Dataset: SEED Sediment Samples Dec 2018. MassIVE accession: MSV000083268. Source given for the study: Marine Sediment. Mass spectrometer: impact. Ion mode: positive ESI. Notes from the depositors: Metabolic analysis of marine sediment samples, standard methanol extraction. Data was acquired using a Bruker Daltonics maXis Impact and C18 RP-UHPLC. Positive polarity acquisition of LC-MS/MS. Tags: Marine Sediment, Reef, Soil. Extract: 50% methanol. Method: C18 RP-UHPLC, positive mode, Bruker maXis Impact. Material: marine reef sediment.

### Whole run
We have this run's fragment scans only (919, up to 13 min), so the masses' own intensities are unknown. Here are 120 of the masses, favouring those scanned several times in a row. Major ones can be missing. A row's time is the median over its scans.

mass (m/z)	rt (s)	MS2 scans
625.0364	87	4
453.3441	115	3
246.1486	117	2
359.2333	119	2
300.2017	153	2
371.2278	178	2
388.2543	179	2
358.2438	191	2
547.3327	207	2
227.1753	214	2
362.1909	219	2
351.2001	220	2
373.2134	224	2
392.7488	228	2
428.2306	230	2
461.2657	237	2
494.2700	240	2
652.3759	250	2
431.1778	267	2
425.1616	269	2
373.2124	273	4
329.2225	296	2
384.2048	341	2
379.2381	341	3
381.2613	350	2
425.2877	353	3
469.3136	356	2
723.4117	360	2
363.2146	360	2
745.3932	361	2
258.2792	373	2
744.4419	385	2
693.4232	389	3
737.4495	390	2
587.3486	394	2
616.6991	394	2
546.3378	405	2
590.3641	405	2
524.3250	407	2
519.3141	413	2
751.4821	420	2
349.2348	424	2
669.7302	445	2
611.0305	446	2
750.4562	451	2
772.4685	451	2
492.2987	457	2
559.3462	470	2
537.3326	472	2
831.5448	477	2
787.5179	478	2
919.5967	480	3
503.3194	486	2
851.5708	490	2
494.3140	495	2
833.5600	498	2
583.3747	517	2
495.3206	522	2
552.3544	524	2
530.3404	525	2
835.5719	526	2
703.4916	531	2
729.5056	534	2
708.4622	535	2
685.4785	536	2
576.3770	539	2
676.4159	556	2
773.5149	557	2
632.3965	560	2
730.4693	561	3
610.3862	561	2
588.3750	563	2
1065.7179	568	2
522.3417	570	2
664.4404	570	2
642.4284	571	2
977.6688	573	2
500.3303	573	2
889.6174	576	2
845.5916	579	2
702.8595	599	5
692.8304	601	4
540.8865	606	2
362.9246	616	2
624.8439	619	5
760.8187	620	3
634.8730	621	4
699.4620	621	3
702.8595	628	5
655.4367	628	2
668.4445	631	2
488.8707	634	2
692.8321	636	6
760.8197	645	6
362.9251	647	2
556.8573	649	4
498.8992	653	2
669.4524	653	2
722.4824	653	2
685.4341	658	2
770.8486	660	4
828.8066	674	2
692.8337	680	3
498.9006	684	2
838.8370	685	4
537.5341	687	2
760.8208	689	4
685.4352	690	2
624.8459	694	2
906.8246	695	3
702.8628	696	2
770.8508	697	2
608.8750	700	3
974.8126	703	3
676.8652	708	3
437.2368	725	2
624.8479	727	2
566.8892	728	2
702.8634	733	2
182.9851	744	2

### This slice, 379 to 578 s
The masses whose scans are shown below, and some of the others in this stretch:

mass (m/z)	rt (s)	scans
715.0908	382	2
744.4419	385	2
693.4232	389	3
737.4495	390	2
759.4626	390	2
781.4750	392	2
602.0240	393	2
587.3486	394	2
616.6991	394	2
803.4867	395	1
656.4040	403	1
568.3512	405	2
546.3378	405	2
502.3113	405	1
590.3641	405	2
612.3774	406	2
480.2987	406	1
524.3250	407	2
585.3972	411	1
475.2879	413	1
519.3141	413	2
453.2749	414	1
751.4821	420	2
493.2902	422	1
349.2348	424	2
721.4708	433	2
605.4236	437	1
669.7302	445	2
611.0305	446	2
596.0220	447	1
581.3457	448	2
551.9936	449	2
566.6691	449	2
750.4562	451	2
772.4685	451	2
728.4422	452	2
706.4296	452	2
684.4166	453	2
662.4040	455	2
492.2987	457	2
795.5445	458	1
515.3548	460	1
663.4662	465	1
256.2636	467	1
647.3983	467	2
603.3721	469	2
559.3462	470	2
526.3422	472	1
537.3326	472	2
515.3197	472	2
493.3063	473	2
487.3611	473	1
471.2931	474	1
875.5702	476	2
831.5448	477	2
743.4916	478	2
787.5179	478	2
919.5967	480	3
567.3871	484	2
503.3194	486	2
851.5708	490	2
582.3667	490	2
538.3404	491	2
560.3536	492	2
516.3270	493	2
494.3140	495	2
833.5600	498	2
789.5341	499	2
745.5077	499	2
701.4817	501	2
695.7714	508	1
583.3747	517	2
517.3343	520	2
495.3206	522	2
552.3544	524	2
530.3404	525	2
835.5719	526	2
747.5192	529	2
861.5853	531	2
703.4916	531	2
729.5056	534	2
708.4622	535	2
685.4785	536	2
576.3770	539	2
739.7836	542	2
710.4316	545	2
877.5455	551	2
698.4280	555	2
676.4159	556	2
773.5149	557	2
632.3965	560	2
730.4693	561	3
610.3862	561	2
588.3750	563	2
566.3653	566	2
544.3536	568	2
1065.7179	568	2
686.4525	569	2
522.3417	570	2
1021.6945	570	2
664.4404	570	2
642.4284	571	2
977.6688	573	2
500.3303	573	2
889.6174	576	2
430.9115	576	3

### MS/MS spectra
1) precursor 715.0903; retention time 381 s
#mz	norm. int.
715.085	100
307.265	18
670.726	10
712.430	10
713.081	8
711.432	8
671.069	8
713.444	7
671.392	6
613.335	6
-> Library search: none. No confident formula.

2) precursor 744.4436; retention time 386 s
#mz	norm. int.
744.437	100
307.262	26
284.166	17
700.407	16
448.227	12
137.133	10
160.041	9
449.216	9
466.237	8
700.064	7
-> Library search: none. No confident formula. By mass alone: 137.133 C10H17+.

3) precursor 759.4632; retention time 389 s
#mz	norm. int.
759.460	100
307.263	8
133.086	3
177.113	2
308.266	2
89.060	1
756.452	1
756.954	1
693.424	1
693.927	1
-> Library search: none. No confident formula. By mass alone: 133.086 C6H13O3+.

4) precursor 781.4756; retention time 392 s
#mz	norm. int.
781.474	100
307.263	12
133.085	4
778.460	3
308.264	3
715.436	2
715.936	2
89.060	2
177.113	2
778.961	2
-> Tentative composition C42H69O13+. This scan alone may not settle the call.
Peak formulas, by exact mass: m/z 307.263 C20H35O2+ | m/z 177.113 C8H17O4+ | m/z 133.085 C6H13O3+ | m/z 89.060 C4H9O2+

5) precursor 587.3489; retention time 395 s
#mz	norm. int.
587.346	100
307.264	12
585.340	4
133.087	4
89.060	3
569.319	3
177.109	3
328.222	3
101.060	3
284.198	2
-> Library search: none. No confident formula. By mass alone: 101.060 C5H9O2+, 89.060 C4H9O2+.

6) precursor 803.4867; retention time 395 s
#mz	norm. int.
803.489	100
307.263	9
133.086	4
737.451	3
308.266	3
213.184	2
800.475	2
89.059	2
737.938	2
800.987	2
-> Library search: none. No confident formula. By mass alone: 133.086 C6H13O3+.

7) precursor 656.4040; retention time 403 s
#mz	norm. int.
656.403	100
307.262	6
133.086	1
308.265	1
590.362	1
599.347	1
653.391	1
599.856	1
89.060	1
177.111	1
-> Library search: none. No confident formula. By mass alone: 133.086 C6H13O3+, 89.060 C4H9O2+.

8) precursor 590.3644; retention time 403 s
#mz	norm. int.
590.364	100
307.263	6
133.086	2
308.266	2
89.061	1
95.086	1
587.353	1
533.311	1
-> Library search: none. No confident formula. By mass alone: 133.086 C6H13O3+, 95.086 C7H11+.

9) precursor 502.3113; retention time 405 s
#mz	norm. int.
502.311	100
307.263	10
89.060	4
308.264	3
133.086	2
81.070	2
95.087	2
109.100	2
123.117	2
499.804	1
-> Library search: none. No confident formula. By mass alone: 133.086 C6H13O3+, 123.117 C9H15+, 109.100 C8H13+, 81.070 C6H9+.

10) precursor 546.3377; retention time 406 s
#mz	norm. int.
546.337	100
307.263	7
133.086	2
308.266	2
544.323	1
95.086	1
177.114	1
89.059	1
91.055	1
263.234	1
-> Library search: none. No confident formula. By mass alone: 89.059 C4H9O2+.

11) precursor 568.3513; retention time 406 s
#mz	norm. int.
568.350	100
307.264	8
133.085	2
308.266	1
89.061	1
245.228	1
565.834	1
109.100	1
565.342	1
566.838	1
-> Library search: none. No confident formula. By mass alone: 133.085 C6H13O3+.

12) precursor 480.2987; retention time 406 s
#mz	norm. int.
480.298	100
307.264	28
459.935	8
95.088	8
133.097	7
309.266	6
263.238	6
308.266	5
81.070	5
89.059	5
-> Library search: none. No confident formula. By mass alone: 133.097 C5H13N2O2+, 89.059 C4H9O2+, 81.070 C6H9+.

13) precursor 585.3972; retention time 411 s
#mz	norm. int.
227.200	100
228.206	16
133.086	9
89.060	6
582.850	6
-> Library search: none. No confident formula. By mass alone: 133.086 C6H13O3+.

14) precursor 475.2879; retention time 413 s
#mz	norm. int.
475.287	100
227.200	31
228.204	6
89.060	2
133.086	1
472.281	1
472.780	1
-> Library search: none. Tentative formulas, best first: C28H43O4S+ 0.47.

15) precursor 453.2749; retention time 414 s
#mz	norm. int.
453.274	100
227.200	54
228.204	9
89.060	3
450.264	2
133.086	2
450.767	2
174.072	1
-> Tentatively Repaglinide, CCOc1cc(CC(=O)NC(CC(C)C)c2ccccc2N2CCCCC2)ccc1C(=O)O (C27H36N2O4, [M+H]+). This scan alone may not settle the call.
Peak formulas, by exact mass: m/z 453.274 C27H37N2O4+ precursor | m/z 227.200 C14H27O2+
Possible structures for C27H36N2O4 [M+H]+ (probability): 56% Repaglinide, CCOc1cc(CC(=O)NC(CC(C)C)c2ccccc2N2CCCCC2)ccc1C(=O)O | 44% none of these

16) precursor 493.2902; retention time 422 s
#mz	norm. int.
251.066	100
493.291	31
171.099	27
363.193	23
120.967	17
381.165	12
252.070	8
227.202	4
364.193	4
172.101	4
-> C22H47NaO8P+; most likely C22H47O8P as [M+Na]+. No structure assigned.
Peak formulas, by exact mass: m/z 493.291 C22H47NaO8P+ precursor | m/z 381.165 C14H31NaO8P+ | m/z 251.066 C7H17NaO6P+ | m/z 171.099 C7H16NaO3+

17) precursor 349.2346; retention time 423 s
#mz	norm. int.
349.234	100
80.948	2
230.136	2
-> Composition C19H34NaO4+; not identified further. This ion alone may not settle the call.

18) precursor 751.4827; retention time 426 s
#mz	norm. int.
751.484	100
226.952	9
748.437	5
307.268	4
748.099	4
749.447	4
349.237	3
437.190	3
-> Tentative composition C36H72NaO14+. This scan alone may not settle the call.

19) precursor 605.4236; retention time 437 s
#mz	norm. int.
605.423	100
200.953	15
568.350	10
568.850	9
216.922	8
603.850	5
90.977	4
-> Tentative composition C30H62NaO10+. This ion alone may not settle the call.

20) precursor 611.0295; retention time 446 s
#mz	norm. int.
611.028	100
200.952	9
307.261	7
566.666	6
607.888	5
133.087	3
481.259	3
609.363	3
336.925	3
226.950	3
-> Likely inorganic or metal-containing ion. This scan alone may not settle the call.

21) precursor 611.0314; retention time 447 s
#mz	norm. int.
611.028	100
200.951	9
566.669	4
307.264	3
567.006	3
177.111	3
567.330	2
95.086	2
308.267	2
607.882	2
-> Likely inorganic or metal-containing ion. This scan alone may not settle the call.

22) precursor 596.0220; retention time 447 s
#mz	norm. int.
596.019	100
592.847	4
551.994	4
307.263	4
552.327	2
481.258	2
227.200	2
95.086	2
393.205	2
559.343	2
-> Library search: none. No confident formula. By mass alone: 95.086 C7H11+.

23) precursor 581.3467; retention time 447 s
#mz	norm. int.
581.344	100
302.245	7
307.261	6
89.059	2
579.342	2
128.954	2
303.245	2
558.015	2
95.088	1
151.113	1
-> Tentative composition C33H50NaO7+. This scan alone may not settle the call.

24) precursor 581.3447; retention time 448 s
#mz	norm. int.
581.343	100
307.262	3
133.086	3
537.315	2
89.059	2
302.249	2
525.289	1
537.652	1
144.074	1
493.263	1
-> Tentative composition C33H54ClO4S+. This scan alone may not settle the call.

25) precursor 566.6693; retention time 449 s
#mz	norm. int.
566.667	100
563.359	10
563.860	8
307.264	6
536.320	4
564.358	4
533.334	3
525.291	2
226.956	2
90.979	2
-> Likely inorganic or metal-containing ion. This scan alone may not settle the call.

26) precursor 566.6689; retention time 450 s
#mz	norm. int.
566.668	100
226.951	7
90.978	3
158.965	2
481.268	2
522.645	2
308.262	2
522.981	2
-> Likely inorganic or metal-containing ion.

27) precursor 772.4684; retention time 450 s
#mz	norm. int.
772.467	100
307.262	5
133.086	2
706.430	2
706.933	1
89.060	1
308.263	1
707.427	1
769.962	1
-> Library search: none. No confident formula. By mass alone: 133.086 C6H13O3+, 89.060 C4H9O2+.

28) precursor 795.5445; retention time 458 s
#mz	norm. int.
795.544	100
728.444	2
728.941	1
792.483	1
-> Tentative composition C39H80NaO14+. This ion alone may not settle the call.

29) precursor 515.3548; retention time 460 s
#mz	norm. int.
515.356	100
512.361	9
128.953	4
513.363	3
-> Tentative composition C26H52NaO8+.

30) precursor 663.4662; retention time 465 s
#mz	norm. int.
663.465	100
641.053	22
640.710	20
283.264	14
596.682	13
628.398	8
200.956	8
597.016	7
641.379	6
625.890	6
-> Tentative composition C33H68NaO11+. This ion alone may not settle the call.

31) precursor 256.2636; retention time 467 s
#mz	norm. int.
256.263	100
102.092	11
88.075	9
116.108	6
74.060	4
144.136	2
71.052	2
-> C16H34NO+; most likely C16H33NO as [M+H]+. No structure assigned. This scan alone may not settle the call.
Peak formulas, by exact mass: m/z 256.263 C16H34NO+ precursor | m/z 102.092 C5H12NO+ | m/z 88.075 C4H10NO+ | m/z 74.060 C3H8NO+
Possible structures for C16H33NO [M+H]+ (probability): 29% Palmitamide, CCCCCCCCCCCCCCCC(N)=O | 5% N-dodecylbutanamide, CCCCCCCCCCCCNC(=O)CCC | 66% none of these

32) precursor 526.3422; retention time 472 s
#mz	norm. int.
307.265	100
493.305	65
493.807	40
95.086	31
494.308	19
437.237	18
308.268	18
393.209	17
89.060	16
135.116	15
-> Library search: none. No confident formula. By mass alone: 135.116 C10H15+.

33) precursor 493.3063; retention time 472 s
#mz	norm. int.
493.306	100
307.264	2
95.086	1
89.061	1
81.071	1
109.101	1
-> Tentative composition C30H41N2O4+. This scan alone may not settle the call.
Peak formulas, by exact mass: m/z 493.306 C30H41N2O4+ precursor | m/z 307.264 C20H35O2+ | m/z 109.101 C8H13+ | m/z 95.086 C7H11+ | m/z 81.071 C6H9+

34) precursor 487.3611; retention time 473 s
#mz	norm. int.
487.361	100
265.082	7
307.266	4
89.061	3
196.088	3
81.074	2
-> Tentative composition C25H52NaO7+. This ion alone may not settle the call.

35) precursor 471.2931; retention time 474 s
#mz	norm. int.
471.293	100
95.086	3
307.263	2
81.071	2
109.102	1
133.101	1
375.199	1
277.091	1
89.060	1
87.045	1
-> Tentative composition C25H43O8+. This scan alone may not settle the call.
Peak formulas, by exact mass: m/z 471.293 C25H43O8+ precursor | m/z 307.263 C20H35O2+ | m/z 277.091 C11H17O8+ | m/z 133.101 C10H13+ | m/z 109.102 C8H13+ | m/z 95.086 C7H11+ | m/z 89.060 C4H9O2+ | m/z 87.045 C4H7O2+

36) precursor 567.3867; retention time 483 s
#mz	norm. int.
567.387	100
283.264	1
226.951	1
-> C30H56NaO8+; most likely C30H56O8 as [M+Na]+. No structure assigned. This scan alone may not settle the call.
Peak formulas, by exact mass: m/z 567.387 C30H56NaO8+ precursor | m/z 283.264 C18H35O2+
Possible structures for C30H56O8 [M+Na]+ (probability): 33% CCCCCC=CCC=CCCCCCCCC(=O)OCCOCCOCCOCCOCCOCCO | 5% C=C(C)C(=O)OCCOCCOCCOCCOCCOC(=O)CCCCCCCCCCCCCCC | 62% none of these

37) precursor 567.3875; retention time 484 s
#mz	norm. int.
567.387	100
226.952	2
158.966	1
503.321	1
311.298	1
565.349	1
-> Tentative composition C30H56NaO8+. This scan alone may not settle the call.

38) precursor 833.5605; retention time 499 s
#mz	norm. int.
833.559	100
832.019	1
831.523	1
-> Tentative composition C42H82NaO14+. This ion alone may not settle the call.

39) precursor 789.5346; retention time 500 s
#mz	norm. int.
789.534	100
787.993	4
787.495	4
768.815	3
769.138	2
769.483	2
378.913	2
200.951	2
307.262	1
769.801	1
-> Tentative composition C40H78NaO13+. This ion alone may not settle the call.

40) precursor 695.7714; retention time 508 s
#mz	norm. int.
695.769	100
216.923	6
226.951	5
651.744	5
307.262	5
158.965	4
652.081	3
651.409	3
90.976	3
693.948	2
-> Likely inorganic or metal-containing ion. This scan alone may not settle the call.

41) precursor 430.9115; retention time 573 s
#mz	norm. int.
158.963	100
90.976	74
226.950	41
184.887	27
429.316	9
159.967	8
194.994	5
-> Likely salt cluster ion.

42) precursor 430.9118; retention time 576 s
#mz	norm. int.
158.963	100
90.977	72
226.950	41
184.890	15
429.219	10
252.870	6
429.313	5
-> Likely salt cluster ion.

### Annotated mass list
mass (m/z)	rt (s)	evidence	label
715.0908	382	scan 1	unknown
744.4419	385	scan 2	unknown
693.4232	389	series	likely an ethoxylated polymer, one of a series with steps of C2H4O
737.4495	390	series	likely an ethoxylated polymer, one of a series with steps of C2H4O
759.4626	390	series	likely an ethoxylated polymer, one of a series with steps of C2H4O
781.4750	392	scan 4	tentatively C42H69O13+, in a PEG-type series, so probably a contaminant
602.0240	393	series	likely an ethoxylated polymer, one of a series with steps of C2H4O
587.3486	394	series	likely an ethoxylated polymer, one of a series with steps of C2H4O
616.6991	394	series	likely an ethoxylated polymer, one of a series with steps of C2H4O
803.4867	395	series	likely an ethoxylated polymer, one of a series with steps of C2H4O
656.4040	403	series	likely an ethoxylated polymer, one of a series with steps of C2H4O
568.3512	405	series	likely an ethoxylated polymer, one of a series with steps of C2H4O
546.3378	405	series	likely an ethoxylated polymer, one of a series with steps of C2H4O
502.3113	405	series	likely an ethoxylated polymer, one of a series with steps of C2H4O
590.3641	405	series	likely an ethoxylated polymer, one of a series with steps of C2H4O
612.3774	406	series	likely an ethoxylated polymer, one of a series with steps of C2H4O
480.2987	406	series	likely an ethoxylated polymer, one of a series with steps of C2H4O
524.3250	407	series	likely an ethoxylated polymer, one of a series with steps of C2H4O
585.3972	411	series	likely an ethoxylated polymer, one of a series with steps of C2H4O
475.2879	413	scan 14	unknown
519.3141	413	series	likely an ethoxylated polymer, one of a series with steps of C2H4O
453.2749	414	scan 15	tentatively Repaglinide, C27H36N2O4 [M+H]+
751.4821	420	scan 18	tentatively C36H72NaO14+, in a PEG-type series, so probably a contaminant
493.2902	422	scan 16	probably C22H47O8P [M+Na]+
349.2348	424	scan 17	probably C19H34NaO4+
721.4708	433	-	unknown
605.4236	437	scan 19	tentatively C30H62NaO10+
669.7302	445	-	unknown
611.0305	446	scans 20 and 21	probably an inorganic or metal-containing ion
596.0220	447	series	likely an ethoxylated polymer, one of a series with steps of C2H4O
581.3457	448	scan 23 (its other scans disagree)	tentatively C33H50NaO7+, in a PEG-type series, so probably a contaminant
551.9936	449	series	likely an ethoxylated polymer, one of a series with steps of C2H4O
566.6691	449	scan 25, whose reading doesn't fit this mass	likely an ethoxylated polymer, one of a series with steps of C2H4O
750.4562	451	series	likely an ethoxylated polymer, one of a series with steps of C2H4O
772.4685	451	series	likely an ethoxylated polymer, one of a series with steps of C2H4O
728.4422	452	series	likely an ethoxylated polymer, one of a series with steps of C2H4O
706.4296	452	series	likely an ethoxylated polymer, one of a series with steps of C2H4O
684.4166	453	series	likely an ethoxylated polymer, one of a series with steps of C2H4O
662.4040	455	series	likely an ethoxylated polymer, one of a series with steps of C2H4O
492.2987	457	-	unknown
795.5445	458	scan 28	tentatively C39H80NaO14+
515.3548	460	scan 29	tentatively C26H52NaO8+
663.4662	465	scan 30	tentatively C33H68NaO11+
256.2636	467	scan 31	probably C16H33NO [M+H]+
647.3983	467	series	likely an ethoxylated polymer, one of a series with steps of C2H4O
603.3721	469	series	likely an ethoxylated polymer, one of a series with steps of C2H4O
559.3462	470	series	likely an ethoxylated polymer, one of a series with steps of C2H4O
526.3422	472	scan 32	unknown
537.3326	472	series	likely an ethoxylated polymer, one of a series with steps of C2H4O
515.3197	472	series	likely an ethoxylated polymer, one of a series with steps of C2H4O
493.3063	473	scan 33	tentatively C30H41N2O4+
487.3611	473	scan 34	tentatively C25H52NaO7+
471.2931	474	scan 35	tentatively C25H43O8+, in a PEG-type series, so probably a contaminant
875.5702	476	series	likely an ethoxylated polymer, one of a series with steps of C2H4O
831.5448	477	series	likely an ethoxylated polymer, one of a series with steps of C2H4O
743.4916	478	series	likely an ethoxylated polymer, one of a series with steps of C2H4O
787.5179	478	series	likely an ethoxylated polymer, one of a series with steps of C2H4O
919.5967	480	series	likely an ethoxylated polymer, one of a series with steps of C2H4O
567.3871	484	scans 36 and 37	probably C30H56O8 [M+Na]+
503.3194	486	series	likely an ethoxylated polymer, one of a series with steps of C2H4O
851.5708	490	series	likely an ethoxylated polymer, one of a series with steps of C2H4O
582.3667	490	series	likely an ethoxylated polymer, one of a series with steps of C2H4O
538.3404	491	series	likely an ethoxylated polymer, one of a series with steps of C2H4O
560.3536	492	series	likely an ethoxylated polymer, one of a series with steps of C2H4O
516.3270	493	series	likely an ethoxylated polymer, one of a series with steps of C2H4O
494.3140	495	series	likely an ethoxylated polymer, one of a series with steps of C2H4O
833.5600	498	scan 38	tentatively C42H82NaO14+, in a PEG-type series, so probably a contaminant
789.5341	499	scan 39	tentatively C40H78NaO13+, in a PEG-type series, so probably a contaminant
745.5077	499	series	likely an ethoxylated polymer, one of a series with steps of C2H4O
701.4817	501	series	likely an ethoxylated polymer, one of a series with steps of C2H4O
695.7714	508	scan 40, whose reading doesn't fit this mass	unknown
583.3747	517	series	likely an ethoxylated polymer, one of a series with steps of C2H4O
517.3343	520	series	likely an ethoxylated polymer, one of a series with steps of C2H4O
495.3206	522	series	likely an ethoxylated polymer, one of a series with steps of C2H4O
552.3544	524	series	likely an ethoxylated polymer, one of a series with steps of C2H4O
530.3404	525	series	likely an ethoxylated polymer, one of a series with steps of C2H4O
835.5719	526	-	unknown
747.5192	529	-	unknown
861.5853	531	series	likely an ethoxylated polymer, one of a series with steps of C2H4O
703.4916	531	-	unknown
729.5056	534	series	likely an ethoxylated polymer, one of a series with steps of C2H4O
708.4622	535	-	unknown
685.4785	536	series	likely an ethoxylated polymer, one of a series with steps of C2H4O
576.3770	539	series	likely an ethoxylated polymer, one of a series with steps of C2H4O
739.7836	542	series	likely an ethoxylated polymer, one of a series with steps of C2H4O
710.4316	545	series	likely an ethoxylated polymer, one of a series with steps of C2H4O
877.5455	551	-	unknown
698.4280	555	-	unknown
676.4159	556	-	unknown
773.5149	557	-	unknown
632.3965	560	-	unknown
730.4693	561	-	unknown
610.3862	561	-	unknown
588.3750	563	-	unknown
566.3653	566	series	likely an ethoxylated polymer, one of a series with steps of C2H4O
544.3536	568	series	likely an ethoxylated polymer, one of a series with steps of C2H4O
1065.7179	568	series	likely an ethoxylated polymer, one of a series with steps of C2H4O
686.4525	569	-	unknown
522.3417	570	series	likely an ethoxylated polymer, one of a series with steps of C2H4O
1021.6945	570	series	likely an ethoxylated polymer, one of a series with steps of C2H4O
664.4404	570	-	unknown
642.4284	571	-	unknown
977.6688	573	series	likely an ethoxylated polymer, one of a series with steps of C2H4O
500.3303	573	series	likely an ethoxylated polymer, one of a series with steps of C2H4O
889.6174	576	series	likely an ethoxylated polymer, one of a series with steps of C2H4O
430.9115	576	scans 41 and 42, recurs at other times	probably a salt cluster ion (perhaps background, or a peak's tail)